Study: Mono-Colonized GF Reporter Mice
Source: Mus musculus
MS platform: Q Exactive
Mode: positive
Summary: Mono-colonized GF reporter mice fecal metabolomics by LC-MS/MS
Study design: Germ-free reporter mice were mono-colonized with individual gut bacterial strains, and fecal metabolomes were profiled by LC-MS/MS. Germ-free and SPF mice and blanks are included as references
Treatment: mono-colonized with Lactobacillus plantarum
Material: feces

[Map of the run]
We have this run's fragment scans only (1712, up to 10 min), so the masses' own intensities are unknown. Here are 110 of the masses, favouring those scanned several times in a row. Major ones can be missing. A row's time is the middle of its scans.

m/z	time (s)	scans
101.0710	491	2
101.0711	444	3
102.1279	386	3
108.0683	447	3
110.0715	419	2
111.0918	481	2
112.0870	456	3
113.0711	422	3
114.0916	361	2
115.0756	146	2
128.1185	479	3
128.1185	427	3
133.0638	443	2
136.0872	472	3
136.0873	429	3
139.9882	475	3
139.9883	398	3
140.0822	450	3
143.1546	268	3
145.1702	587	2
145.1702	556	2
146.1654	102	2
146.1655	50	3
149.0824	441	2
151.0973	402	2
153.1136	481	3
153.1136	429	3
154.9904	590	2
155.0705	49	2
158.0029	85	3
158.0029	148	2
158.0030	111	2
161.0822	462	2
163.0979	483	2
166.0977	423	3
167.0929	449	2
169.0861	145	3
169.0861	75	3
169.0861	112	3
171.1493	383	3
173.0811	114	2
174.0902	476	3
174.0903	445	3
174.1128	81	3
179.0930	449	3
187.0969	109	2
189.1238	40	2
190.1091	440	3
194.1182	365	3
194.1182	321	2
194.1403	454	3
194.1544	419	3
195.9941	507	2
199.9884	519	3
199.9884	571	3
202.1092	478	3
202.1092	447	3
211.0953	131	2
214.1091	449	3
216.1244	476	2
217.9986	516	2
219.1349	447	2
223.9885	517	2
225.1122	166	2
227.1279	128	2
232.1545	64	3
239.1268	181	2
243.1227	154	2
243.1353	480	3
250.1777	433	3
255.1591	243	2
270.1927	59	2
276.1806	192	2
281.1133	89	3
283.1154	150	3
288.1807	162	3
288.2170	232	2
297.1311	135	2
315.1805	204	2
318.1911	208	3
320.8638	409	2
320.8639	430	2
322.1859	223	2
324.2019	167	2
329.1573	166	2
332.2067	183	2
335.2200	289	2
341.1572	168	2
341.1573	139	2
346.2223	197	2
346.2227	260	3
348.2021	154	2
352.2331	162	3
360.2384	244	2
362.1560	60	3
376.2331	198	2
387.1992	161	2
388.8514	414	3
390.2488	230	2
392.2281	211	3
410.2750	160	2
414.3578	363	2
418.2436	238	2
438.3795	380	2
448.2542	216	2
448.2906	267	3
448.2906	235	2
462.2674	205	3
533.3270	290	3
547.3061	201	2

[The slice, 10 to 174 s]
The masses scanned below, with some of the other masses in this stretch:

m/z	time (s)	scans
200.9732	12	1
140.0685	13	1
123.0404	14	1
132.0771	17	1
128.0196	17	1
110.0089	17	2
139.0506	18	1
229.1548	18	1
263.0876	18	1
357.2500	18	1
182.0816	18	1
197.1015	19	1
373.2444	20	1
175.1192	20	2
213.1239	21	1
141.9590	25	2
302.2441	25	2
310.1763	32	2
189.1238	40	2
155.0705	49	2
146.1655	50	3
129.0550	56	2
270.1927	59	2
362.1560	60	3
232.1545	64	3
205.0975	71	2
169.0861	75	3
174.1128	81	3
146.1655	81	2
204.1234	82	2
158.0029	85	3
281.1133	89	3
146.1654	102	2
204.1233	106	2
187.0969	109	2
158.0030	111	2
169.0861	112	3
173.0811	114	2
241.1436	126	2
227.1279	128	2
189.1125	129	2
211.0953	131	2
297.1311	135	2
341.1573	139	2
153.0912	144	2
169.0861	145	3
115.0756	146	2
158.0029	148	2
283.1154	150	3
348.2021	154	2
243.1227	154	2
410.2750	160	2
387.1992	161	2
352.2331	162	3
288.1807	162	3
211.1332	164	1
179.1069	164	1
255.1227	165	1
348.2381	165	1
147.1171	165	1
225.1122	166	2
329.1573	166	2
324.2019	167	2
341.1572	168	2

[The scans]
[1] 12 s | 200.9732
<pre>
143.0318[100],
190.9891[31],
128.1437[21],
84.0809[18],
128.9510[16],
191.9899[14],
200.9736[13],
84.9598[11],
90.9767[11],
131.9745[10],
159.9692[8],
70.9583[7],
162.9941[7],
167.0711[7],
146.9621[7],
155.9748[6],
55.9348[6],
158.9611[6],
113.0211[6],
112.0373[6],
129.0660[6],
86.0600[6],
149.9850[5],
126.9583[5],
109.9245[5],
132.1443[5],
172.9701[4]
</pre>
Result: Reads as iron adduct ion (FeC5H7NO4+). A better scan would help confirm this. (p = 0.91)

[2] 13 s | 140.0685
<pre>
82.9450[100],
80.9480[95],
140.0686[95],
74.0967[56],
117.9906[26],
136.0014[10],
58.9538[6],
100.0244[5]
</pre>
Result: The ion is C5H11NNaO2+. This ion alone may not settle the call. Some main peaks are unassigned, so the spectrum may be mixed.

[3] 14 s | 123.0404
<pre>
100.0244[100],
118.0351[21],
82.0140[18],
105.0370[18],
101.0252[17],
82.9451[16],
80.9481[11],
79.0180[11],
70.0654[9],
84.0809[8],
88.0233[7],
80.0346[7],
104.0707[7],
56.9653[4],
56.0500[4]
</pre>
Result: Reads as magnesium adduct ion (MgC4H7N2O+). A better scan would help confirm this. (p = 0.90)

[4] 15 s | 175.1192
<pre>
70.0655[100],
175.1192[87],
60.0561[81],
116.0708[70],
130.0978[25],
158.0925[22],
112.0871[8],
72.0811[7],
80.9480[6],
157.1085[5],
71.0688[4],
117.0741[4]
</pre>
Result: Putatively Arginine (C6H14N4O2, [M+H]+): N=C(N)NCCCC(N)C(=O)O. Class: Carboxylic acids and derivatives.
Assigned peaks:
- 70.0655 C4H8N+
- 72.0811 C4H10N+
- 112.0871 C5H10N3+ (CH5NO2 lost)
- 116.0708 C5H10NO2+ from *CCCC(N)C(=O)O
- 130.0978 C5H12N3O+ (CH3NO lost)
- 157.1085 C6H13N4O+ (H2O lost)
- 158.0925 C6H12N3O2+ (NH3 lost)
- 175.1192 C6H15N4O2+ (precursor)

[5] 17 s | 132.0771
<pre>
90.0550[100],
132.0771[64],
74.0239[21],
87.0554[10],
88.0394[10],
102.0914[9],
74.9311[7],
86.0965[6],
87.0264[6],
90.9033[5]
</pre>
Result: Likely Creatine, CN(CC(=O)O)C(=N)N (C4H9N3O2, [M+H]+). (p = 0.85). Likely class: Carboxylic acids and derivatives.
Assigned peaks:
- 74.0239 C2H4NO2+ (C2H6N2 lost)
- 87.0554 C3H7N2O+ (CH3NO lost)
- 88.0394 C3H6NO2+ (CH4N2 lost)
- 90.0550 C3H8NO2+ (CH2N2 lost)
- 132.0771 C4H10N3O2+ (precursor)
Chance of each structure for C4H9N3O2 [M+H]+:
- Creatine, CN(CC(=O)O)C(=N)N (0.85)
- none of these (0.15)

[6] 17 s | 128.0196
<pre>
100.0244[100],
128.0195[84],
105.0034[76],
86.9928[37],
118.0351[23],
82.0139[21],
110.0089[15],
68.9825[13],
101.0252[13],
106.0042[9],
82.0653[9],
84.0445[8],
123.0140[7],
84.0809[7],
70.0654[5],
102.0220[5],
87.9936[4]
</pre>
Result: Reads as magnesium adduct ion (MgC3H6NO3+). (p = 0.73)

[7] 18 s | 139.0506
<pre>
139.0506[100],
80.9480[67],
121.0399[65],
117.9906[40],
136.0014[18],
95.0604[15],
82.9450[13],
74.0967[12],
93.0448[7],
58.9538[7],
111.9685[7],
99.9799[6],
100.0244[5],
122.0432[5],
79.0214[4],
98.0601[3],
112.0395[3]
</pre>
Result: [M+H]+ of C6H6N2O2; best candidate, uncertain: Urocanic acid, O=C(O)C=Cc1cnc[nH]1.

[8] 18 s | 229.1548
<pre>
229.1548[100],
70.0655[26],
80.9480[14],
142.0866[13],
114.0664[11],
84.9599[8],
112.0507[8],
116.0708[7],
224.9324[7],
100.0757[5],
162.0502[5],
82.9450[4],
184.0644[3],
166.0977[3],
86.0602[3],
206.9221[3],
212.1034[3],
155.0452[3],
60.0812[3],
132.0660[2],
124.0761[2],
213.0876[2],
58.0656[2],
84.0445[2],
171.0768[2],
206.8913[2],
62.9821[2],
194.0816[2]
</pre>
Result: Likely formula C11H20N2O3 ([M+H]+, ion C11H21N2O3+).

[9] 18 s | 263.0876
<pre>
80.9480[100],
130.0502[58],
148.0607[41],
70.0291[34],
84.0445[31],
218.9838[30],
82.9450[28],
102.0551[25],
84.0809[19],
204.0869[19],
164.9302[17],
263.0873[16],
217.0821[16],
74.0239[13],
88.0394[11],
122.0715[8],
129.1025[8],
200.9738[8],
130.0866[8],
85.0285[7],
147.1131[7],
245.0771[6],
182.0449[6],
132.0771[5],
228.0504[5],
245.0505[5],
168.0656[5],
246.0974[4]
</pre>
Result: Likely formula C9H14N2O7 ([M+H]+, ion C9H15N2O7+). (p = 0.99).
Assigned peaks:
- 70.0291 C3H4NO+
- 74.0239 C2H4NO2+
- 84.0445 C4H6NO+
- 84.0809 C5H10N+
- 85.0285 C4H5O2+
- 88.0394 C3H6NO2+
- 102.0551 C4H8NO2+
- 129.1025 C6H13N2O+
- 130.0502 C5H8NO3+
- 130.0866 C6H12NO2+
- 147.1131 C6H15N2O2+
- 148.0607 C5H10NO4+
- 168.0656 C8H10NO3+ (CH5NO4 lost)
- 182.0449 C8H8NO4+
- 204.0869 C8H14NO5+ (CHNO2 lost)
- 217.0821 C8H13N2O5+ (CH2O2 lost)
- 228.0504 C9H10NO6+ (H2O + NH3 lost)
- 245.0771 C9H13N2O6+ (H2O lost)
- 263.0873 C9H15N2O7+ (precursor)
Chance of each structure for C9H14N2O7 [M+H]+:
- beta-Asp-Glu, NC(CC(=O)NC(CCC(=O)O)C(=O)O)C(=O)O (0.20)
- Asp-Glu, NC(CC(=O)O)C(=O)NC(CCC(=O)O)C(=O)O (0.11)
- Glutamylaspartate, NC(CCC(=O)NC(CC(=O)O)C(=O)O)C(=O)O (0.04)
- none of these (0.65)

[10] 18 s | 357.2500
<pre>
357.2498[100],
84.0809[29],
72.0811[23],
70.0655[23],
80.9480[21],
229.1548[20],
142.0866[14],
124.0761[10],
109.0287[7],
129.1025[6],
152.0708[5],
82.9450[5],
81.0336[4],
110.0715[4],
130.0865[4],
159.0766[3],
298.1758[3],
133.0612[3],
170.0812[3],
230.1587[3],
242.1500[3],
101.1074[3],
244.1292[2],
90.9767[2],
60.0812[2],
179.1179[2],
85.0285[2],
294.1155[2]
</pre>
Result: Ion formula probably C17H33N4O4+. A better scan would help confirm this. (p = 0.75).
Assigned peaks:
- 60.0812 C3H10N+
- 70.0655 C4H8N+
- 72.0811 C4H10N+
- 81.0336 C5H5O+
- 84.0809 C5H10N+
- 85.0285 C4H5O2+
- 101.1074 C5H13N2+
- 109.0287 C6H5O2+
- 110.0715 C5H8N3+
- 124.0761 C7H10NO+
- 129.1025 C6H13N2O+
- 130.0865 C6H12NO2+
- 133.0612 C4H9N2O3+
- 142.0866 C7H12NO2+
- 152.0708 C8H10NO2+
- 159.0766 C6H11N2O3+
- 170.0812 C8H12NO3+
- 179.1179 C10H15N2O+
- 229.1548 C11H21N2O3+
- 242.1500 C11H20N3O3+
- 244.1292 C10H18N3O4+
- 298.1758 C14H24N3O4+ (C3H9N lost)
- 357.2498 C17H33N4O4+ (precursor)
Chance of each structure for C17H32N4O4 [M+H]+:
- Leu-Lys-Pro, CC(C)CC(N)C(=O)NC(CCCCN)C(=O)N1CCCC1C(=O)O (0.03)
- Pro-Lys-Ile, CCC(C)C(NC(=O)C(CCCCN)NC(=O)C1CCCN1)C(=O)O (0.03)
- Lys-Pro-Ile, CCC(C)C(NC(=O)C1CCCN1C(=O)C(N)CCCCN)C(=O)O (0.03)
- Lys-Ile-Pro, CCC(C)C(NC(=O)C(N)CCCCN)C(=O)N1CCCC1C(=O)O (0.03)
- none of these (0.88)

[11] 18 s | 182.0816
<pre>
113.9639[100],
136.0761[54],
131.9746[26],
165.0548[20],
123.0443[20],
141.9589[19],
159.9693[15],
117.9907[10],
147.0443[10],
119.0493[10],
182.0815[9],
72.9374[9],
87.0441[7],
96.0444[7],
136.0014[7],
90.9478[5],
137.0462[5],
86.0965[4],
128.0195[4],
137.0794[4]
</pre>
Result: The ion is C9H12NO3+. Some main peaks are unassigned, so the spectrum may be mixed.

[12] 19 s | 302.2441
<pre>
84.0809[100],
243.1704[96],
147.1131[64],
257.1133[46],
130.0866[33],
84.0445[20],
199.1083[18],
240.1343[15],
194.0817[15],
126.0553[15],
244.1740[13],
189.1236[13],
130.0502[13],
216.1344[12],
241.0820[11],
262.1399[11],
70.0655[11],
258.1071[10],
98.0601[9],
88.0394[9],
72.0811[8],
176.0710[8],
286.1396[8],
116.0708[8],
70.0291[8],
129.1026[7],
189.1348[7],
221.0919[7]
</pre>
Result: Ion formula probably C15H32N3O3+. (p = 0.74).
Assigned peaks:
- 70.0291 C3H4NO+
- 70.0655 C4H8N+
- 72.0811 C4H10N+
- 84.0445 C4H6NO+
- 84.0809 C5H10N+
- 88.0394 C3H6NO2+
- 98.0601 C5H8NO+
- 116.0708 C5H10NO2+
- 126.0553 C6H8NO2+
- 129.1026 C6H13N2O+
- 130.0502 C5H8NO3+
- 130.0866 C6H12NO2+
- 147.1131 C6H15N2O2+
- 189.1236 C8H17N2O3+
- 216.1344 C9H18N3O3+ (C6H14 lost)
- 243.1704 C12H23N2O3+ (C3H9N lost)

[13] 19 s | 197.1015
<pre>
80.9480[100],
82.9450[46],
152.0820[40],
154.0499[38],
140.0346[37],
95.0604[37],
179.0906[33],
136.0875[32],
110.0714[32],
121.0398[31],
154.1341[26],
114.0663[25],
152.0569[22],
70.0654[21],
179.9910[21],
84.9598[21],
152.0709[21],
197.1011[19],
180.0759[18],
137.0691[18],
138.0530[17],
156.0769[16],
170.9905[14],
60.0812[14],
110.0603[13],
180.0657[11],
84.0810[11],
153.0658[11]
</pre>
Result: Appears at about the same time as scan 4, and together they fit one molecule, C6H14N4O2, as [M+H]+ there and [M+Na]+ here. So this ion is probably C6H14N4NaO2+.

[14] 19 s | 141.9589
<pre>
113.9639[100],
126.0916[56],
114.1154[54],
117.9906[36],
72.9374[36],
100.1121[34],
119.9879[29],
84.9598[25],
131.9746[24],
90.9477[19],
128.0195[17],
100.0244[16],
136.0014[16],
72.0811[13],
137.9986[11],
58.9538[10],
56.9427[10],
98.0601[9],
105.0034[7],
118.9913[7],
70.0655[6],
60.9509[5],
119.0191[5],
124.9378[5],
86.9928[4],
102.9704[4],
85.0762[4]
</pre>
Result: Losses from the precursor: CO to 113.9639. Formula: undetermined. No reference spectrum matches.

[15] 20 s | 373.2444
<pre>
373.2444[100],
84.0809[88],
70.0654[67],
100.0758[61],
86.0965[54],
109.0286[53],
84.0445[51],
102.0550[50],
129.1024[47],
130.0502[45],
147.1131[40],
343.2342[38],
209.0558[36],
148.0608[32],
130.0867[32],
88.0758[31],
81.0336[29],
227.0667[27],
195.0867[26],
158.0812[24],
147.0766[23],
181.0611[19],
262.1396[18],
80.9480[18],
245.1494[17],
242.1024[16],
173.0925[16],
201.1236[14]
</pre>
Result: Ion formula probably C17H33N4O5+. A better scan would help confirm this. (p = 0.83).
Assigned peaks:
- 70.0654 C4H8N+
- 81.0336 C5H5O+
- 84.0445 C4H6NO+
- 84.0809 C5H10N+
- 86.0965 C5H12N+
- 88.0758 C4H10NO+
- 100.0758 C5H10NO+
- 102.0550 C4H8NO2+
- 109.0286 C6H5O2+
- 129.1024 C6H13N2O+
- 130.0502 C5H8NO3+
- 130.0867 C6H12NO2+
- 147.0766 C5H11N2O3+
- 147.1131 C6H15N2O2+
- 148.0608 C5H10NO4+
- 158.0812 C7H12NO3+
- 173.0925 C7H13N2O3+
- 181.0611 C8H9N2O3+
- 201.1236 C9H17N2O3+
- 242.1024 C11H16NO5+
- 245.1494 C11H21N2O4+
- 262.1396 C10H20N3O5+
- 343.2342 C16H31N4O4+ (CH2O lost)
- 373.2444 C17H33N4O5+ (precursor)

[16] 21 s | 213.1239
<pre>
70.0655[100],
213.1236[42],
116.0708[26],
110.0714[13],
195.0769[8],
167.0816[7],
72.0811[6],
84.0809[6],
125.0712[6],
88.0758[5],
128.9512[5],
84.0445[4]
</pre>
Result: [M+H]+ of C10H16N2O3; a weak lead is Pro-Pro, O=C(O)C1CCCN1C(=O)C1CCCN1 or something close to it. (p = 0.55). Likely class: Carboxylic acids and derivatives.
Assigned peaks:
- 70.0655 C4H8N+
- 72.0811 C4H10N+
- 84.0445 C4H6NO+
- 84.0809 C5H10N+
- 88.0758 C4H10NO+
- 116.0708 C5H10NO2+ (C5H7NO lost)
- 125.0712 C6H9N2O+ (C4H8O2 lost)
- 167.0816 C8H11N2O2+ (C2H6O lost)
- 213.1236 C10H17N2O3+ (precursor)

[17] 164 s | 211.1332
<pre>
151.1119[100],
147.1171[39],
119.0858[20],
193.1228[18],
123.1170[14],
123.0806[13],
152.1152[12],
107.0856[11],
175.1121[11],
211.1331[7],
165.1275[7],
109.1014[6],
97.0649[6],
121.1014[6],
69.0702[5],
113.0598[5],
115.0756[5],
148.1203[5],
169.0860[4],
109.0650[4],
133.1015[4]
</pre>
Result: The ion is C12H19O3+. (p = 1.00).
Assigned peaks:
- 69.0702 C5H9+
- 97.0649 C6H9O+
- 107.0856 C8H11+
- 109.0650 C7H9O+
- 109.1014 C8H13+
- 113.0598 C6H9O2+ (C6H10O lost)
- 115.0756 C6H11O2+ (C6H8O lost)
- 119.0858 C9H11+ (C3H8O3 lost)
- 121.1014 C9H13+ (C3H6O3 lost)
- 123.1170 C9H15+ (C3H4O3 lost)
- 133.1015 C10H13+ (C2H6O3 lost)
- 147.1171 C11H15+ (CH2O2 + H2O lost)
- 151.1119 C10H15O+ (C2H4O2 lost)
- 165.1275 C11H17O+ (CH2O2 lost)
- 169.0860 C9H13O3+ (C3H6 lost)
- 175.1121 C12H15O+ (2 H2O lost)
- 193.1228 C12H17O2+ (H2O lost)
- 211.1331 C12H19O3+ (precursor)

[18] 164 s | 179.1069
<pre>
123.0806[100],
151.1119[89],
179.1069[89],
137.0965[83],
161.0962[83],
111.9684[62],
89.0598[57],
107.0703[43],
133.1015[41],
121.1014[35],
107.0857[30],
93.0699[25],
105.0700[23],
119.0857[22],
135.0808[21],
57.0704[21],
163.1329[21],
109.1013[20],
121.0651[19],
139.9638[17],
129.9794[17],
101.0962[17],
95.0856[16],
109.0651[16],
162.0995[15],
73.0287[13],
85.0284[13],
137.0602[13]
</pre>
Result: The ion is C11H15O2+. (p = 1.00).
Assigned peaks:
- 57.0704 C4H9+
- 73.0287 C3H5O2+
- 85.0284 C4H5O2+ (C7H10 lost)
- 93.0699 C7H9+ (C4H6O2 lost)
- 95.0856 C7H11+ (C4H4O2 lost)
- 105.0700 C8H9+ (C3H6O2 lost)
- 107.0857 C8H11+ (C3H4O2 lost)
- 109.0651 C7H9O+ (C4H6O lost)
- 109.1013 C8H13+ (C3H2O2 lost)
- 119.0857 C9H11+ (C2H4O2 lost)
- 121.0651 C8H9O+ (C3H6O lost)
- 121.1014 C9H13+ (C2H2O2 lost)
- 133.1015 C10H13+ (CH2O2 lost)
- 135.0808 C9H11O+ (C2H4O lost)
- 137.0602 C8H9O2+ (C3H6 lost)
- 137.0965 C9H13O+ (C2H2O lost)
- 151.1119 C10H15O+ (CO lost)
- 161.0962 C11H13O+ (H2O lost)
- 179.1069 C11H15O2+ (precursor)

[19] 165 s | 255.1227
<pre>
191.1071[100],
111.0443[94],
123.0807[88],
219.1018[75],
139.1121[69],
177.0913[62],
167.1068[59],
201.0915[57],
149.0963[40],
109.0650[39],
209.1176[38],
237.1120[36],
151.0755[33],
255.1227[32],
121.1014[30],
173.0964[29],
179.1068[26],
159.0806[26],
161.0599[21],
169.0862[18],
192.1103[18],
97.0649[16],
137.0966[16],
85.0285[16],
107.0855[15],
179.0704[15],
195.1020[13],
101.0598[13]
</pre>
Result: The ion is C13H19O5+. (p = 1.00).
Assigned peaks:
- 85.0285 C4H5O2+
- 97.0649 C6H9O+
- 101.0598 C5H9O2+
- 107.0855 C8H11+
- 109.0650 C7H9O+
- 111.0443 C6H7O2+
- 121.1014 C9H13+
- 137.0966 C9H13O+
- 139.1121 C9H15O+
- 149.0963 C10H13O+
- 151.0755 C9H11O2+
- 159.0806 C11H11O+
- 161.0599 C10H9O2+
- 167.1068 C10H15O2+ (C3H4O3 lost)
- 169.0862 C9H13O3+ (C4H6O2 lost)
- 173.0964 C12H13O+
- 177.0913 C11H13O2+ (C2H6O3 lost)
- 179.0704 C10H11O3+ (C3H8O2 lost)
- 179.1068 C11H15O2+ (C2H4O3 lost)
- 191.1071 C12H15O2+ (CH2O2 + H2O lost)
- 195.1020 C11H15O3+ (C2H4O2 lost)
- 201.0915 C13H13O2+ (3 H2O lost)
- 209.1176 C12H17O3+ (CH2O2 lost)
- 219.1018 C13H15O3+ (2 H2O lost)
- 237.1120 C13H17O4+ (H2O lost)
- 255.1227 C13H19O5+ (precursor)

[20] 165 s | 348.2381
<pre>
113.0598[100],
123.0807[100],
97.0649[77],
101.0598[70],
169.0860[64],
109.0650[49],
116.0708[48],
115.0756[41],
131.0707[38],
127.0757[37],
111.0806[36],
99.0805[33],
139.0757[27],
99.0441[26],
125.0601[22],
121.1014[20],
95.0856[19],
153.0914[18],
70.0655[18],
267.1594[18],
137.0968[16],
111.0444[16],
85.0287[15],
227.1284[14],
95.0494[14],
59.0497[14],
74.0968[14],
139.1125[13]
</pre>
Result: Ion formula probably C17H34NO6+. (p = 0.80).
Assigned peaks:
- 59.0497 C3H7O+
- 85.0287 C4H5O2+
- 95.0494 C6H7O+
- 95.0856 C7H11+
- 97.0649 C6H9O+
- 99.0441 C5H7O2+
- 99.0805 C6H11O+
- 101.0598 C5H9O2+
- 109.0650 C7H9O+
- 111.0444 C6H7O2+
- 111.0806 C7H11O+
- 113.0598 C6H9O2+
- 115.0756 C6H11O2+
- 121.1014 C9H13+
- 125.0601 C7H9O2+
- 127.0757 C7H11O2+
- 131.0707 C6H11O3+
- 137.0968 C9H13O+
- 139.0757 C8H11O2+
- 139.1125 C9H15O+
- 153.0914 C9H13O2+
- 169.0860 C9H13O3+
- 267.1594 C15H23O4+

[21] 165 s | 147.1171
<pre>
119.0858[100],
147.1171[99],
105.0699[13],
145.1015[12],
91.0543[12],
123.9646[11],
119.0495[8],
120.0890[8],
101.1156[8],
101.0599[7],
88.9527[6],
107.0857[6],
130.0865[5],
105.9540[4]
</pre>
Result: The ion is C11H15+. (p = 0.99).
Assigned peaks:
- 91.0543 C7H7+ (C4H8 lost)
- 105.0699 C8H9+ (C3H6 lost)
- 107.0857 C8H11+ (C3H4 lost)
- 119.0858 C9H11+ (C2H4 lost)
- 147.1171 C11H15+ (precursor)

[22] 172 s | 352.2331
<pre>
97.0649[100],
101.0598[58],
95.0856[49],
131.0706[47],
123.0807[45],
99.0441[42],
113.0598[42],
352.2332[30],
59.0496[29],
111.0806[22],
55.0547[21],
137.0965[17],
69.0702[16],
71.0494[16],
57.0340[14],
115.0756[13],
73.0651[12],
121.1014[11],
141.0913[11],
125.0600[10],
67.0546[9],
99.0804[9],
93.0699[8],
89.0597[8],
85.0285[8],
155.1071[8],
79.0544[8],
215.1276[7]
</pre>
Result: Likely formula C16H30O7 ([M+NH4]+, ion C16H34NO7+). (p = 0.95). Likely class: Organooxygen compounds.
Assigned peaks:
- 55.0547 C4H7+
- 57.0340 C3H5O+
- 59.0496 C3H7O+
- 67.0546 C5H7+
- 69.0702 C5H9+
- 71.0494 C4H7O+
- 73.0651 C4H9O+
- 79.0544 C6H7+
- 85.0285 C4H5O2+
- 89.0597 C4H9O2+
- 93.0699 C7H9+
- 95.0856 C7H11+
- 97.0649 C6H9O+
- 99.0441 C5H7O2+
- 99.0804 C6H11O+
- 101.0598 C5H9O2+
- 111.0806 C7H11O+
- 113.0598 C6H9O2+
- 115.0756 C6H11O2+
- 121.1014 C9H13+
- 125.0600 C7H9O2+
- 131.0706 C6H11O3+
- 137.0965 C9H13O+
- 141.0913 C8H13O2+
- 155.1071 C9H15O2+
- 352.2332 C16H34NO7+ (precursor)

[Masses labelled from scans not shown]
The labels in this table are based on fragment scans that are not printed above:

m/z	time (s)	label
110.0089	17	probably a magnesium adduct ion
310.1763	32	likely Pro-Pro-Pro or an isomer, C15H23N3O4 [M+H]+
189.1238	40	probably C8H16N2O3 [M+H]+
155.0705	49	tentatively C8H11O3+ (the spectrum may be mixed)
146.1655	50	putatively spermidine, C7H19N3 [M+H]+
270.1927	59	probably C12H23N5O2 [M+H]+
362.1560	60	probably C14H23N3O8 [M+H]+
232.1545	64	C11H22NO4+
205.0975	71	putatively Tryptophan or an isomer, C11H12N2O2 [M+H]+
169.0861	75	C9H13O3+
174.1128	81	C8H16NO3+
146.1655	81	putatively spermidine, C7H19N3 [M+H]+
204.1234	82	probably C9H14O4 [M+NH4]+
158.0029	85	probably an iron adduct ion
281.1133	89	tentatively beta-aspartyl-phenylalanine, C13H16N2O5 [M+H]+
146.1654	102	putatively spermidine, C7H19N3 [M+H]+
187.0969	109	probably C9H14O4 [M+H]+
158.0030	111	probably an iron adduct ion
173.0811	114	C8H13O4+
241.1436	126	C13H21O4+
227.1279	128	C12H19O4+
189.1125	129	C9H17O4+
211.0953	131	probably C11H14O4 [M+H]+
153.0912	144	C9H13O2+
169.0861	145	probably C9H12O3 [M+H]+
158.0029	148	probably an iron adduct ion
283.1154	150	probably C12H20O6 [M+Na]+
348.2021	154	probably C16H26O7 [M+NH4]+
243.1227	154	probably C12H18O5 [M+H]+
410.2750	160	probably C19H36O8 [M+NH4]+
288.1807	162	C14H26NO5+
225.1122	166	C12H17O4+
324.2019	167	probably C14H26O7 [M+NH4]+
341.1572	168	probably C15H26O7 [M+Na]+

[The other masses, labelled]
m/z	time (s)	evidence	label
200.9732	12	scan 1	probably an iron adduct ion
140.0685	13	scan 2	probably C5H11NNaO2+ (the spectrum may be mixed)
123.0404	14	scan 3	probably a magnesium adduct ion
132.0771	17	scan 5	likely Creatine, C4H9N3O2 [M+H]+
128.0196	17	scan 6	probably a magnesium adduct ion
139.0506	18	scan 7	tentatively Urocanic acid, C6H6N2O2 [M+H]+
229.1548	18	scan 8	probably C11H20N2O3 [M+H]+
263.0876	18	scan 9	probably C9H14N2O7 [M+H]+
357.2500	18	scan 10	tentatively C17H33N4O4+
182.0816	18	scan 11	probably C9H12NO3+ (the spectrum may be mixed)
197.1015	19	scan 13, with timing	probably [M+Na]+ of the molecule that gives 175.1192 (putatively Arginine)
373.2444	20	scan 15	tentatively C17H33N4O5+
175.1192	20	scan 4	putatively Arginine, C6H14N4O2 [M+H]+
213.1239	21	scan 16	tentatively Pro-Pro or an isomer, C10H16N2O3 [M+H]+
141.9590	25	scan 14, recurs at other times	unknown (perhaps background, or a peak's tail)
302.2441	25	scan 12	tentatively C15H32N3O3+
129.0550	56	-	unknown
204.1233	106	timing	probably [M+NH4]+ of the molecule that gives 187.0969 (C9H14O4)
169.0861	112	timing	probably [M+H-H2O]+ of the molecule that gives 187.0969 (C9H14O4)
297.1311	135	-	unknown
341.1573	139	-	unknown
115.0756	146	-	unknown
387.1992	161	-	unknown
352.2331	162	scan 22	probably C16H30O7 [M+NH4]+
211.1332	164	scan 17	C12H19O3+
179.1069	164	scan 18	C11H15O2+
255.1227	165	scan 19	C13H19O5+
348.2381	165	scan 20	tentatively C17H34NO6+
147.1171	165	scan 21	C11H15+
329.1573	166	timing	probably [M+Na]+ of the molecule that gives 324.2019 (C14H26O7)

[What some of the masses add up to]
- At 20 s, 2 masses probably come from one molecule, putatively Arginine (C6H14N4O2): 175.1192 [M+H]+ and 197.1015 [M+Na]+.
- At 109 s, 3 masses probably come from one molecule, C9H14O4: 187.0969 [M+H]+, 204.1233 [M+NH4]+ and 169.0861 [M+H-H2O]+.
- At 167 s, 2 masses probably come from one molecule, C14H26O7: 324.2019 [M+NH4]+ and 329.1573 [M+Na]+.